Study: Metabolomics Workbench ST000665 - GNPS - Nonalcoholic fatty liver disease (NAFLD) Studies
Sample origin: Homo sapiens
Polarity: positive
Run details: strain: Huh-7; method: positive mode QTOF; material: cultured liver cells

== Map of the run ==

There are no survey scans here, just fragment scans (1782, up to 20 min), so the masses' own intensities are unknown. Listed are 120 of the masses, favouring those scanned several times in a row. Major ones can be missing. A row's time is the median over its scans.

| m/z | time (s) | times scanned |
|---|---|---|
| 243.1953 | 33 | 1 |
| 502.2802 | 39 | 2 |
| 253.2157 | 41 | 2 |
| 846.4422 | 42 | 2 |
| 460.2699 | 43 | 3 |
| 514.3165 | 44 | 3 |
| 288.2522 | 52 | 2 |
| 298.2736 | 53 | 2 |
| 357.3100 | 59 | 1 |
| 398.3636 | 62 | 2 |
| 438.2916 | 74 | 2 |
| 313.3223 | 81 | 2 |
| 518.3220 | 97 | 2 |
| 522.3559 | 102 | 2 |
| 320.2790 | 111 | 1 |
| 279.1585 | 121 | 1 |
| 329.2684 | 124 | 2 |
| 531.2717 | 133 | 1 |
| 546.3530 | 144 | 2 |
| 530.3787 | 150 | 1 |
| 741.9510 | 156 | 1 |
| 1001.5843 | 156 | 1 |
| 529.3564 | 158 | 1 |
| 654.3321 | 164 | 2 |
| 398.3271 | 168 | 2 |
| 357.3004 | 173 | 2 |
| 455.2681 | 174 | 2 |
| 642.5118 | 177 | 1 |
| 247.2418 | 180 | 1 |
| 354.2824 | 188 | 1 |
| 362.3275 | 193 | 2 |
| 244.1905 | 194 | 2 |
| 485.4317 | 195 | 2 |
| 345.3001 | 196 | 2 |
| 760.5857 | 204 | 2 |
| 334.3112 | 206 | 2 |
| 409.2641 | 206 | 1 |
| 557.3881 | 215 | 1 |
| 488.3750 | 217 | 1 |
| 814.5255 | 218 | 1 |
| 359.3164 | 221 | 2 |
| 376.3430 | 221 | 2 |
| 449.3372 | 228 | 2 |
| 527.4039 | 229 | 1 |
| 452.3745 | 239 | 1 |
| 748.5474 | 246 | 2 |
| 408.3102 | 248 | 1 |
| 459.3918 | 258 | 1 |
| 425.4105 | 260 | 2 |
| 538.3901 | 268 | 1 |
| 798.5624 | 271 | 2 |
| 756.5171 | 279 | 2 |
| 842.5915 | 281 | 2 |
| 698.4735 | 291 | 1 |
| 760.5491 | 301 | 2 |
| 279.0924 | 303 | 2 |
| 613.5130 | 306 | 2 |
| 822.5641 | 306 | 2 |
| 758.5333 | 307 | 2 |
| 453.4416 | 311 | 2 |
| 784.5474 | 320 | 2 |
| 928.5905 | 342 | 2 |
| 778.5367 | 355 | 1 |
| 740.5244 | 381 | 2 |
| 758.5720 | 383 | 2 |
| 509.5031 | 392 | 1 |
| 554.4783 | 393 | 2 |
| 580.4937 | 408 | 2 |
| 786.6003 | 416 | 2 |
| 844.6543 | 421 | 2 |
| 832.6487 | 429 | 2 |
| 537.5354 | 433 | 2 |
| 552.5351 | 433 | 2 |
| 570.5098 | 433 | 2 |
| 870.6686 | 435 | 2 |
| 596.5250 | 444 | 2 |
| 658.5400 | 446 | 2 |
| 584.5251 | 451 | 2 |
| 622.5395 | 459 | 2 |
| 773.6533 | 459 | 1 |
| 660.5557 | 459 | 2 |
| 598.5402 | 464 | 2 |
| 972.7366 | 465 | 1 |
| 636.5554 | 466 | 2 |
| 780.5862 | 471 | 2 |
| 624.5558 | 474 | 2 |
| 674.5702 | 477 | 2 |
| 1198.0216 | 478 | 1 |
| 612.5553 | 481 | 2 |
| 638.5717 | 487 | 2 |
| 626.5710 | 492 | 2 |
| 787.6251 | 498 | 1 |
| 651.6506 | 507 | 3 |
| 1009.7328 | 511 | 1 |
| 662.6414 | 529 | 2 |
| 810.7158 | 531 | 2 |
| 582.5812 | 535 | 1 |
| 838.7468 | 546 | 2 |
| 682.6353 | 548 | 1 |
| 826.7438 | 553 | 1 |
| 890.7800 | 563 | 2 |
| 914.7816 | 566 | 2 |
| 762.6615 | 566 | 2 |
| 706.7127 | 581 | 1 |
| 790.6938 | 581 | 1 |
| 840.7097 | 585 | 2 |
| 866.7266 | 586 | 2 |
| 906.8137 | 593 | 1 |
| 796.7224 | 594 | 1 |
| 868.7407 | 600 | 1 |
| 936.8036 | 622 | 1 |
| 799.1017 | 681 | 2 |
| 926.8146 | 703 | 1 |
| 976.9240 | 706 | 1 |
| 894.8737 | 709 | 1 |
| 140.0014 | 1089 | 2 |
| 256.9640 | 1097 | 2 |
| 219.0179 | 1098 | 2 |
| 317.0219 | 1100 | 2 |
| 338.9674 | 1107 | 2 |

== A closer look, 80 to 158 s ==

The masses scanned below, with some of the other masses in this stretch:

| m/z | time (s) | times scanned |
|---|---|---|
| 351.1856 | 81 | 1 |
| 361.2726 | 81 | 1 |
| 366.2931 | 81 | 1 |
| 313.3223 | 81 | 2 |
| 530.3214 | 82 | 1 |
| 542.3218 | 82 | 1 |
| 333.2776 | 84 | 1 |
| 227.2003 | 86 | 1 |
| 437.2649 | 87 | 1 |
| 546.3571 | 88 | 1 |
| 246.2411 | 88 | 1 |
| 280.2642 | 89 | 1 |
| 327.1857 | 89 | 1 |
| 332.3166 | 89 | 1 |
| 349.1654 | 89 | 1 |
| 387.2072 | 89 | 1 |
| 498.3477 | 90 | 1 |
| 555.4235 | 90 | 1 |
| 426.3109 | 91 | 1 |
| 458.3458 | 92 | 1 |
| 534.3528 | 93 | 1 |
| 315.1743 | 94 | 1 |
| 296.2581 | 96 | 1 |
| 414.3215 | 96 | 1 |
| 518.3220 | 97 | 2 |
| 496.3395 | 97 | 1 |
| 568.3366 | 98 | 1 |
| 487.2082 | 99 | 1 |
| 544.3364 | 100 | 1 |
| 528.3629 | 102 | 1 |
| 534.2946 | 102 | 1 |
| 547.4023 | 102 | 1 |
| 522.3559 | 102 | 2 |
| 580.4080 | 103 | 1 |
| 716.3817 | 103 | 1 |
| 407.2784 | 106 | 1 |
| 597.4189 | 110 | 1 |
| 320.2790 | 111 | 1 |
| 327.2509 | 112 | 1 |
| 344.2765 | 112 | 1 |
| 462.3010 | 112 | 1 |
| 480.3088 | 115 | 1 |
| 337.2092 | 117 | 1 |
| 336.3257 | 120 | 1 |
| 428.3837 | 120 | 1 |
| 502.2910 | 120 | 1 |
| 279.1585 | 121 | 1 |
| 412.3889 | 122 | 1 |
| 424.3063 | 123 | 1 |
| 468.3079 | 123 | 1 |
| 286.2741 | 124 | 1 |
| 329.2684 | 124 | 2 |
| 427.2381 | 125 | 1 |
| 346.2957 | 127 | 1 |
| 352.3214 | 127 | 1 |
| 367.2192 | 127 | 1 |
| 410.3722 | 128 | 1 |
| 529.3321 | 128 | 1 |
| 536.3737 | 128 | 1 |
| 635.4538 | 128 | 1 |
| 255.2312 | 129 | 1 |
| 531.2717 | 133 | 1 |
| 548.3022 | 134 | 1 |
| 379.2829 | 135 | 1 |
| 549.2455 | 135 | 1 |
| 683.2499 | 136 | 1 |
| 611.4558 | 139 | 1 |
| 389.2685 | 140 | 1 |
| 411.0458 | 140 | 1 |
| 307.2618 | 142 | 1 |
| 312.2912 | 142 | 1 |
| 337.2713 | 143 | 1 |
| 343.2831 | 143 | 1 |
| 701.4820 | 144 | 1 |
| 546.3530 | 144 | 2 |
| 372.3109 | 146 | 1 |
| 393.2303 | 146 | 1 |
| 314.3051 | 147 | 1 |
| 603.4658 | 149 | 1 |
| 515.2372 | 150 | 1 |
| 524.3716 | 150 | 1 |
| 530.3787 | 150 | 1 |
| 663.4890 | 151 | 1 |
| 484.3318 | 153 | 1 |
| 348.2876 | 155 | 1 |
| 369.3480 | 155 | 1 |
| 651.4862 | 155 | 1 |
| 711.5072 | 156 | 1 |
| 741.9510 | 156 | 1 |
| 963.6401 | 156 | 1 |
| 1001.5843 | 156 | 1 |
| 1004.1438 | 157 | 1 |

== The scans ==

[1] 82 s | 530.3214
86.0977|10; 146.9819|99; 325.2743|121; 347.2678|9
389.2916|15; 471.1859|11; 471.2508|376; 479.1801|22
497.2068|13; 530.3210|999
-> Likely formula C25H50NO7P ([M+Na]+, ion C25H50NNaO7P+). Estimated probability 0.96. Likely class: Glycerophospholipids.
Peak formulas, by exact mass:
530.3210 = precursor
471.2508 = C22H41NaO7P+ (C3H9N lost)
146.9819 = C2H5NaO4P+

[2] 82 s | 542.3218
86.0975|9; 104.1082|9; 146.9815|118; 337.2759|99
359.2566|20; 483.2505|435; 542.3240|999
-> Likely formula C26H50NO7P ([M+Na]+, ion C26H50NNaO7P+). Estimated probability 0.96. Likely class: Glycerophospholipids.
Peak formulas, by exact mass:
542.3240 = precursor
483.2505 = C23H41NaO7P+ (C3H9N lost)
359.2566 = C21H36NaO3+ (C5H14NO4P lost)
337.2759 = C21H37O3+
146.9815 = C2H5NaO4P+

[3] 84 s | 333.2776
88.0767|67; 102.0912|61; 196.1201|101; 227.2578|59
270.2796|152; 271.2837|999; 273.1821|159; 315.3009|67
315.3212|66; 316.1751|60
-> By mass alone: 88.0767 C4H10NO+. No formula scored well. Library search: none.

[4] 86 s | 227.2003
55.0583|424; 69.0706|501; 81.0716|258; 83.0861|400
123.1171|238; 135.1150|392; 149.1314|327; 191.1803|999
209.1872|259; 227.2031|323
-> Ion formula C14H27O2+; adduct and structure open. This scan alone may not settle the call. Estimated probability 0.98.
Peak formulas, by exact mass:
227.2031 = precursor
191.1803 = C14H23+ (2 H2O lost)
123.1171 = C9H15+ (C5H12O2 lost)
83.0861 = C6H11+ (C8H16O2 lost)
69.0706 = C5H9+ (C9H18O2 lost)
Ranked candidates for C14H26O2 [M+H]+:
0.19 delta-Tetradecalactone, CCCCCCCCCC1CCCC(=O)O1
0.81 other

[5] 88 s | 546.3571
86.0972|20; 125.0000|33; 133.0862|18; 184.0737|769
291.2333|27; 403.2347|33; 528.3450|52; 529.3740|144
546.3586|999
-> Likely formula C28H52NO7P ([M+H]+, ion C28H53NO7P+). Estimated probability 0.79. Likely class: Glycerophospholipids.
Peak formulas, by exact mass:
546.3586 = precursor
528.3450 = C28H51NO6P+ (H2O lost)
184.0737 = C5H15NO4P+
125.0000 = C2H6O4P+

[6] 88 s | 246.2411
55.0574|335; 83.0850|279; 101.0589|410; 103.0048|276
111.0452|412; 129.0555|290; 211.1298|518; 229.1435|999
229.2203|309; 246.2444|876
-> No formula scored well. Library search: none.

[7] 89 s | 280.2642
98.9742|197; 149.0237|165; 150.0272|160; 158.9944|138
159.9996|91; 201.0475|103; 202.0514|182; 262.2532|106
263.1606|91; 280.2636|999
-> Mass differences fit H2O to 262.2532. No formula scored well. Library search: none.

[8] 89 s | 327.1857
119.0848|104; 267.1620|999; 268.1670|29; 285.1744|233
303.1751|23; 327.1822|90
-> Likely metal adduct ion. Estimated probability 0.59.

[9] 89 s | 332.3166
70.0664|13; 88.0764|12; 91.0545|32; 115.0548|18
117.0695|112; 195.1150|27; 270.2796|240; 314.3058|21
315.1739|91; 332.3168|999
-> By mass alone: 115.0548 C9H7+, 91.0545 C7H7+, 88.0764 C4H10NO+, 70.0664 C4H8N+. No formula scored well. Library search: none.

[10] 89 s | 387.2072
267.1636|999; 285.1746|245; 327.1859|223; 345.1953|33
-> Mass differences fit C2H4O2 to 327.1859. Ranked ion formulas (unconfirmed): C16H37O6P2+, score 0.12. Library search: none.

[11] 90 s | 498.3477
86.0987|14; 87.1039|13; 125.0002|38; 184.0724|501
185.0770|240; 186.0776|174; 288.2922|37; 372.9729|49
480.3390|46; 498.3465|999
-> Ion formula probably C24H51NO7P+. The selected precursor is its M+2 isotope peak. Estimated probability 0.62.

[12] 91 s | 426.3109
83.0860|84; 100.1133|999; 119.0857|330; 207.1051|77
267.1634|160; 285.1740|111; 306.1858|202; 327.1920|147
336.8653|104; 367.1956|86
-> By mass alone: 119.0857 C9H11+, 100.1133 C6H14N+, 83.0860 C6H11+. Ranked ion formulas (unconfirmed): C26H40N3O2+, score 0.13. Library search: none.

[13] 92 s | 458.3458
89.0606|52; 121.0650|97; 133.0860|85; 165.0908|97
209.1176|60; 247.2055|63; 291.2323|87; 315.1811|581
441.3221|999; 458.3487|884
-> Likely formula C25H44O6 ([M+NH4]+, ion C25H48NO6+). Estimated probability 0.99. Likely class: Benzene and substituted derivatives.
Peak formulas, by exact mass:
458.3487 = precursor
441.3221 = C25H45O6+ (NH3 lost)
315.1811 = C16H27O6+ (C9H21N lost)
247.2055 = C17H27O+
209.1176 = C12H17O3+
165.0908 = C10H13O2+
121.0650 = C8H9O+
Ranked candidates for C25H44O6 [M+NH4]+:
0.50 CCCCCCC(C)(C)c1ccc(OCCOCCOCCOCCOCCO)cc1
0.06 CCCCCCCCCc1ccc(OCCOCCOCCOCCOCCO)cc1
0.04 CCC(C)CCC(CC)c1ccc(OCCOCCOCCOCCOCCO)cc1
0.04 CCCCCC(C)(CC)c1ccc(OCCOCCOCCOCCOCCO)cc1
0.36 other

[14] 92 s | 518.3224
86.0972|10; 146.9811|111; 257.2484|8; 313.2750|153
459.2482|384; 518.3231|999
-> A weak lead: LPC 16:0, C24H50NO7P, [M+Na]+. Estimated probability 0.64.
Peak formulas, by exact mass:
518.3231 = precursor
459.2482 = C21H41NaO7P+ (C3H9N lost)
313.2750 = C19H37O3+
146.9811 = C2H5NaO4P+

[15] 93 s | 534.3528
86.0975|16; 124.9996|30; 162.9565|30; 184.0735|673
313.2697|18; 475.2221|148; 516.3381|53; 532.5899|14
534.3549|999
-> No formula scored well. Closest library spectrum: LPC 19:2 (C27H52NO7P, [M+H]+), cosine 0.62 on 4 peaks; too weak to name it.

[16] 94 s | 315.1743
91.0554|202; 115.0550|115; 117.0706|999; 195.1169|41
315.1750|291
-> Ion formula probably C23H23O+. Estimated probability 0.78.
Peak formulas, by exact mass:
315.1750 = precursor
195.1169 = C15H15+ (C8H8O lost)
117.0706 = C9H9+ (C14H14O lost)
115.0550 = C9H7+
91.0554 = C7H7+

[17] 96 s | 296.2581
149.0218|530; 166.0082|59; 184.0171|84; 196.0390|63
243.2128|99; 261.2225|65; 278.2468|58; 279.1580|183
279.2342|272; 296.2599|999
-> Ion formula C18H34NO2+; adduct and structure open.

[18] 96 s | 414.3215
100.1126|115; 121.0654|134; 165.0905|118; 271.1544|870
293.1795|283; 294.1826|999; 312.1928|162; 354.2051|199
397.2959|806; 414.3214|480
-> Likely formula C23H40O5 ([M+NH4]+, ion C23H44NO5+). Estimated probability 0.98.
Peak formulas, by exact mass:
414.3214 = precursor
397.2959 = C23H41O5+ (NH3 lost)
312.1928 = C17H28O5+•
271.1544 = C14H23O5+ (C9H21N lost)
165.0905 = C10H13O2+
121.0654 = C8H9O+
Ranked candidates for C23H40O5 [M+NH4]+:
0.08 CCCCCCC(C)(C)c1ccc(OCCOCCOCCOCCO)cc1
0.06 nonoxynol 4, CCCCCCCCCc1ccc(OCCOCCOCCOCCO)cc1
0.86 other

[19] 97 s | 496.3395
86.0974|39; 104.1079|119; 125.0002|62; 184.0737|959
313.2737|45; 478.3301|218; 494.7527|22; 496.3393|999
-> Comes out with scan 14, and the two masses fit one molecule, C24H50NO7P, as [M+Na]+ there and [M+H]+ here. Level 3: LPC 16:0 | C24H50NO7P | [M+H]+. Branching and the place of the chain on the backbone are not determined.
Peak formulas, by exact mass:
496.3393 = precursor
478.3301 = C24H49NO6P+ (H2O lost)
313.2737 = C19H37O3+ (C5H14NO4P lost)
184.0737 = C5H15NO4P+
125.0002 = C2H6O4P+
104.1079 = C5H14NO+
86.0974 = C5H12N+

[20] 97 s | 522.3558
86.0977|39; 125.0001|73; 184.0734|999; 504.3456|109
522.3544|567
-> Ion formula C26H53NO7P+; adduct and structure open. Estimated probability 1.00. Likely class: Glycerophospholipids.
Peak formulas, by exact mass:
522.3544 = precursor
504.3456 = C26H51NO6P+ (H2O lost)
184.0734 = C5H15NO4P+
125.0001 = C2H6O4P+

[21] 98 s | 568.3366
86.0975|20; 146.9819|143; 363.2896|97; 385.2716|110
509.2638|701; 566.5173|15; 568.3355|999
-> [M+Na]+ of LPC 20:3, C28H52NO7P. Estimated probability 0.93.
Peak formulas, by exact mass:
568.3355 = precursor
509.2638 = C25H43NaO7P+ (C3H9N lost)
146.9819 = C2H5NaO4P+

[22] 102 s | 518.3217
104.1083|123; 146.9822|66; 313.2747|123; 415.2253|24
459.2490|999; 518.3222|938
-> Elutes with scan 19, and together they fit one molecule, C24H50NO7P, as [M+H]+ there and [M+Na]+ here. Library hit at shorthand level: LPC 16:0 | C24H50NO7P | [M+Na]+. Compound class: lysophosphatidylcholine.
Peak formulas, by exact mass:
518.3222 = precursor
459.2490 = C21H41NaO7P+ (C3H9N lost)
313.2747 = C19H37O3+
146.9822 = C2H5NaO4P+
104.1083 = C5H14NO+

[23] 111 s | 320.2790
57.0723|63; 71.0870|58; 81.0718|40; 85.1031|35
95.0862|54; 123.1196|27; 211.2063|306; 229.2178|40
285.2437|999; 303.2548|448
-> Probably MG 14:0, C17H34O4, as [M+NH4]+. Estimated probability 0.76.
Peak formulas, by exact mass:
303.2548 = C17H35O4+ (NH3 lost)
285.2437 = C17H33O3+ (H2O + NH3 lost)
211.2063 = C14H27O+
95.0862 = C7H11+

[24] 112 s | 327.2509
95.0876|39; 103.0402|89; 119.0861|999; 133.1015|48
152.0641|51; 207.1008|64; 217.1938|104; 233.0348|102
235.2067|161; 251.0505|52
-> Ion formula probably C19H35O4+. This scan alone may not settle the call. Estimated probability 0.71.
Peak formulas, by exact mass:
235.2067 = C16H27O+ (C3H8O3 lost)
133.1015 = C10H13+
119.0861 = C9H11+
103.0402 = C4H7O3+

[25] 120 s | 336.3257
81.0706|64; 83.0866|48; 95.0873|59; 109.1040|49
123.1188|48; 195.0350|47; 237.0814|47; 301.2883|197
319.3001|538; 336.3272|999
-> Ion formula C22H42NO+; adduct and structure open. Estimated probability 0.99.
Peak formulas, by exact mass:
336.3272 = precursor
319.3001 = C22H39O+ (NH3 lost)
301.2883 = C22H37+ (H2O + NH3 lost)
83.0866 = C6H11+
81.0706 = C6H9+

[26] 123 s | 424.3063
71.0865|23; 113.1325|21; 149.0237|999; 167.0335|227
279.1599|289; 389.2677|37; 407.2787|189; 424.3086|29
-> Likely formula C24H38O5 ([M+NH4]+, ion C24H42NO5+). Estimated probability 0.99. Likely class: Benzene and substituted derivatives.
Peak formulas, by exact mass:
424.3086 = precursor
407.2787 = C24H39O5+ (NH3 lost)
279.1599 = C16H23O4+ (C8H19NO lost)
167.0335 = C8H7O4+
149.0237 = C8H5O3+

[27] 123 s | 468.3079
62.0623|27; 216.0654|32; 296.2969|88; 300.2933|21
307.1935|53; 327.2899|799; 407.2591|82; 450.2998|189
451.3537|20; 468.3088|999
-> LPE 17:0, C22H46NO7P, [M+H]+; lysophosphatidylethanolamine by its class-specific fragments.
Peak formulas, by exact mass:
468.3088 = precursor
450.2998 = C22H45NO6P+ (H2O lost)
407.2591 = C20H40O6P+ (C2H7NO lost)
327.2899 = C20H39O3+ (C2H8NO4P lost)
296.2969 = C19H38NO+ (C3H9O6P lost)

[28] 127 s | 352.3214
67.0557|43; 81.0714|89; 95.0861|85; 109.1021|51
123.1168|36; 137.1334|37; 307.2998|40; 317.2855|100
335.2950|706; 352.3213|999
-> Ion formula C22H42NO2+; adduct and structure open. Estimated probability 0.99.
Peak formulas, by exact mass:
352.3213 = precursor
335.2950 = C22H39O2+ (NH3 lost)
317.2855 = C22H37O+ (H2O + NH3 lost)
307.2998 = C21H39O+ (CH3NO lost)
137.1334 = C10H17+
123.1168 = C9H15+
109.1021 = C8H13+
95.0861 = C7H11+

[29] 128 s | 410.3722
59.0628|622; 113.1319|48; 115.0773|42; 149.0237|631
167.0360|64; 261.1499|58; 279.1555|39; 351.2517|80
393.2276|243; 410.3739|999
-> By mass alone: 113.1319 C8H17+. No formula scored well. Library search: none.

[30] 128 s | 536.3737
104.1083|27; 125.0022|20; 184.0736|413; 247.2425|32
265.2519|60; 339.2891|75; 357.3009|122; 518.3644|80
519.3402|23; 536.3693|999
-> [M+H]+ of LPC 19:1, C27H54NO7P (rule-based lipid annotation).
Peak formulas, by exact mass:
536.3693 = precursor
518.3644 = C27H53NO6P+ (H2O lost)
357.3009 = C21H41O4+ (C6H14NO3P lost)
339.2891 = C21H39O3+ (C6H16NO4P lost)
265.2519 = C18H33O+
247.2425 = C18H31+
184.0736 = C5H15NO4P+
104.1083 = C5H14NO+

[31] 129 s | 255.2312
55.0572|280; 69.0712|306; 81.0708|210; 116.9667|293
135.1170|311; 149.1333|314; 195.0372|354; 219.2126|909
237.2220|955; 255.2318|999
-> Ion formula C16H31O2+; adduct and structure open. Estimated probability 1.00.
Peak formulas, by exact mass:
255.2318 = precursor
237.2220 = C16H29O+ (H2O lost)
219.2126 = C16H27+ (2 H2O lost)
135.1170 = C10H15+
81.0708 = C6H9+ (C10H22O2 lost)
69.0712 = C5H9+ (C11H22O2 lost)

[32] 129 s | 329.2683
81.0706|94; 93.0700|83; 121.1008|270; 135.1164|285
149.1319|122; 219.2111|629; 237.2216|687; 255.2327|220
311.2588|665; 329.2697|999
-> Ion formula C19H37O4+; adduct and structure open. Estimated probability 1.00. Likely class: Glycerolipids.
Peak formulas, by exact mass:
329.2697 = precursor
311.2588 = C19H35O3+ (H2O lost)
255.2327 = C16H31O2+ (C3H6O2 lost)
237.2216 = C16H29O+ (C3H8O3 lost)
219.2111 = C16H27+
149.1319 = C11H17+
135.1164 = C10H15+
121.1008 = C9H13+
93.0700 = C7H9+
81.0706 = C6H9+

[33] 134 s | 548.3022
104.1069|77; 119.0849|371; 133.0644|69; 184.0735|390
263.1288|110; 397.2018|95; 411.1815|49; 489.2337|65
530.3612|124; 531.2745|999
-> By mass alone: 104.1069 C5H14NO+. Ranked ion formulas (unconfirmed): C33H42NO6+, score 0.47. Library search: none.

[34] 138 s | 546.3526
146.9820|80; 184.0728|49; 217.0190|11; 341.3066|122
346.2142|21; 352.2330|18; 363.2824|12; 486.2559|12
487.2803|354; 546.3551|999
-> Probably LPC 18:0, C26H54NO7P, as [M+Na]+. Estimated probability 0.73.
Peak formulas, by exact mass:
546.3551 = precursor
487.2803 = C23H45NaO7P+ (C3H9N lost)
341.3066 = C21H41O3+
146.9820 = C2H5NaO4P+

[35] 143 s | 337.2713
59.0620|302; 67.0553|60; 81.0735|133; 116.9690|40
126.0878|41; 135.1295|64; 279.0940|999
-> Ion formula probably C21H37O3+. This scan alone may not settle the call.

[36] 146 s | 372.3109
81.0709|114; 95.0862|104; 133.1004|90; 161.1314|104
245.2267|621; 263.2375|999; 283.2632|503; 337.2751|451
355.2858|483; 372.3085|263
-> Ion formula C21H42NO4+; adduct and structure open. Estimated probability 1.00. Likely class: Fatty Acyls.
Peak formulas, by exact mass:
372.3085 = precursor
355.2858 = C21H39O4+ (NH3 lost)
337.2751 = C21H37O3+ (H2O + NH3 lost)
283.2632 = C18H35O2+ (C3H7NO2 lost)
263.2375 = C18H31O+
245.2267 = C18H29+
133.1004 = C10H13+
95.0862 = C7H11+
81.0709 = C6H9+

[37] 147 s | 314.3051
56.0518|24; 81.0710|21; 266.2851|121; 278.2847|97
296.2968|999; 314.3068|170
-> Likely formula C19H39NO2 ([M+H]+, ion C19H40NO2+). Estimated probability 0.98.
Peak formulas, by exact mass:
314.3068 = precursor
296.2968 = C19H38NO+ (H2O lost)
278.2847 = C19H36N+ (2 H2O lost)
266.2851 = C18H36N+ (CH4O2 lost)

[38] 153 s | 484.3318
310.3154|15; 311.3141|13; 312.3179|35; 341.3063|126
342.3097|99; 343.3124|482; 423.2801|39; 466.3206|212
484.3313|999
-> Mass differences fit H2O to 466.3206, C2H8NO4P to 343.3124. No formula scored well. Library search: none.

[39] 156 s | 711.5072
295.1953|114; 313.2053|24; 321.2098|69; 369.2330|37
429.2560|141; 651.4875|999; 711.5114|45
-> Mass differences fit C2H4O2 to 651.4875. Ranked ion formulas (unconfirmed): C37H77O8P2+, score 0.12. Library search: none.

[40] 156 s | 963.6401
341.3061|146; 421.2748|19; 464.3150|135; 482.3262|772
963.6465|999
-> Ion formula C46H97N2O14P2+; adduct and structure open. Estimated probability 0.95. Likely class: Glycerophospholipids.
Peak formulas, by exact mass:
963.6465 = precursor
341.3061 = C21H41O3+

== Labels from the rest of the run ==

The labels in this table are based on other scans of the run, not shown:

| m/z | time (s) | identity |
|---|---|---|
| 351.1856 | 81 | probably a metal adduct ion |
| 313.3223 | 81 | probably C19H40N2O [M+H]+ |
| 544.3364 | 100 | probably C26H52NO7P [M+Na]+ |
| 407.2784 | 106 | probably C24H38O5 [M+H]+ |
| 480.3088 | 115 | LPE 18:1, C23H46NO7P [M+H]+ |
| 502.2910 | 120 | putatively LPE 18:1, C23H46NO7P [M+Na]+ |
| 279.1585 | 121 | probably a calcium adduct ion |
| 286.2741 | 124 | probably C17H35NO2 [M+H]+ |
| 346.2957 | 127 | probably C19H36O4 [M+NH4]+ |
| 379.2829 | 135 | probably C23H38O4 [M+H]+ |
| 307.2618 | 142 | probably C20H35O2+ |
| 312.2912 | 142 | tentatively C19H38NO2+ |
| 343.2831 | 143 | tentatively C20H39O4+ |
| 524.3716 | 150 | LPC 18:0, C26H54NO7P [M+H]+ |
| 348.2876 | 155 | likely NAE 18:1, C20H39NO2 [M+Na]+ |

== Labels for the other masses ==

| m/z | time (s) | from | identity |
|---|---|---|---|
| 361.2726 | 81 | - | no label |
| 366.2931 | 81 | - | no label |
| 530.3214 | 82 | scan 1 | probably C25H50NO7P [M+Na]+ |
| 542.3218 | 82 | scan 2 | probably C26H50NO7P [M+Na]+ |
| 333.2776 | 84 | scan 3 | no label |
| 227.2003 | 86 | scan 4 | probably C14H27O2+ |
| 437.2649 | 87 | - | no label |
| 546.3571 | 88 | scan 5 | probably C28H52NO7P [M+H]+ |
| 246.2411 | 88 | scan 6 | no label |
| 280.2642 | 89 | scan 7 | no label |
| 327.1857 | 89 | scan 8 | probably a metal adduct ion |
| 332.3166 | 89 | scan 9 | no label |
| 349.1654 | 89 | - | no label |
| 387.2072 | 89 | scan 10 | no label |
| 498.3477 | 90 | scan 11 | perhaps an isotope peak of C24H51NO7P+ |
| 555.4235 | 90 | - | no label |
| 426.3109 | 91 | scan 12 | no label |
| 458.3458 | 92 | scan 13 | probably C25H44O6 [M+NH4]+ |
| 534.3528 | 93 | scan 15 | no label |
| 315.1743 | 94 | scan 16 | tentatively C23H23O+ |
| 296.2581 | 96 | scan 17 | probably C18H34NO2+ |
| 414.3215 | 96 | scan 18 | probably C23H40O5 [M+NH4]+ |
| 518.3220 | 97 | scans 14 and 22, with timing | probably [M+Na]+ of the molecule that gives 496.3395 (LPC 16:0) |
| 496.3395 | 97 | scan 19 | LPC 16:0, C24H50NO7P [M+H]+ |
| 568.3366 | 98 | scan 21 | LPC 20:3, C28H52NO7P [M+Na]+ |
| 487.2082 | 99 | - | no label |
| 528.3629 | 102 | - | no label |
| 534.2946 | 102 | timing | probably [M+K]+ of the molecule that gives 496.3395 (LPC 16:0) |
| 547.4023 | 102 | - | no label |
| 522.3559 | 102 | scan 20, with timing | probably [M+H]+ of the molecule that gives 544.3364 (C26H52NO7P) |
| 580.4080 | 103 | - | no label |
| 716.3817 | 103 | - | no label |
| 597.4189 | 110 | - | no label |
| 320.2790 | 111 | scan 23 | likely MG 14:0, C17H34O4 [M+NH4]+ |
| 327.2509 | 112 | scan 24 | tentatively C19H35O4+ |
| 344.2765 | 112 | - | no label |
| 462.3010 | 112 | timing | probably [M+H-H2O]+ of the molecule that gives 480.3088 (LPE 18:1) |
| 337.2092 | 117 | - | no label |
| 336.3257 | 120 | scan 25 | C22H42NO+ |
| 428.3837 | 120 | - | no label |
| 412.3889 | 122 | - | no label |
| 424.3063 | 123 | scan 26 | probably C24H38O5 [M+NH4]+ |
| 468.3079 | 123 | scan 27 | LPE 17:0, C22H46NO7P [M+H]+ |
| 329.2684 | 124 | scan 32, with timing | probably [M+H]+ of the molecule that gives 346.2957 (C19H36O4) |
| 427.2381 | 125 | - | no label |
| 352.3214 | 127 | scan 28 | C22H42NO2+ |
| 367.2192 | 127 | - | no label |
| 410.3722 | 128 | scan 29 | no label |
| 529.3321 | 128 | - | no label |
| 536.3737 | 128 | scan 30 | LPC 19:1, C27H54NO7P [M+H]+ |
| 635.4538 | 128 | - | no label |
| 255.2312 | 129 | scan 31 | C16H31O2+ |
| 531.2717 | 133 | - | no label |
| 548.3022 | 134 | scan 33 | no label |
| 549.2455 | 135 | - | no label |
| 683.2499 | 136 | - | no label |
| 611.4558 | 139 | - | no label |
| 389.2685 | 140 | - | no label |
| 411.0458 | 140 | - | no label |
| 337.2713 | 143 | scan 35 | tentatively C21H37O3+ |
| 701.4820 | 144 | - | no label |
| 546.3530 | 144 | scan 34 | likely LPC 18:0, C26H54NO7P [M+Na]+ |
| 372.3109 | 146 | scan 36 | C21H42NO4+ |
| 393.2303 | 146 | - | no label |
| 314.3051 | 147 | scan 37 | probably C19H39NO2 [M+H]+ |
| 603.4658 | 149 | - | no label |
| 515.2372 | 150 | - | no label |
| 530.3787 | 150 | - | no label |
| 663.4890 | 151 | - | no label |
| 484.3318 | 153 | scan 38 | no label |
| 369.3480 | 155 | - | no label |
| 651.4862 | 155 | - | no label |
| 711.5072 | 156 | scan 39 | no label |
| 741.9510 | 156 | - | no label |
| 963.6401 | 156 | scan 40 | C46H97N2O14P2+ |
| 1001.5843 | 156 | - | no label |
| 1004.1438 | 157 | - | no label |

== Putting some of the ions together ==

- At 97 s, 3 masses probably come from one molecule, LPC 16:0 (C24H50NO7P): 496.3395 [M+H]+, 518.3220 [M+Na]+ and 534.2946 [M+K]+.
- At 100 s, 2 masses probably come from one molecule, C26H52NO7P: 544.3364 [M+Na]+ and 522.3559 [M+H]+.
- At 115 s, 2 masses probably come from one molecule, LPE 18:1 (C23H46NO7P): 480.3088 [M+H]+ and 462.3010 [M+H-H2O]+.
- At 127 s, 2 masses probably come from one molecule, C19H36O4: 346.2957 [M+NH4]+ and 329.2684 [M+H]+.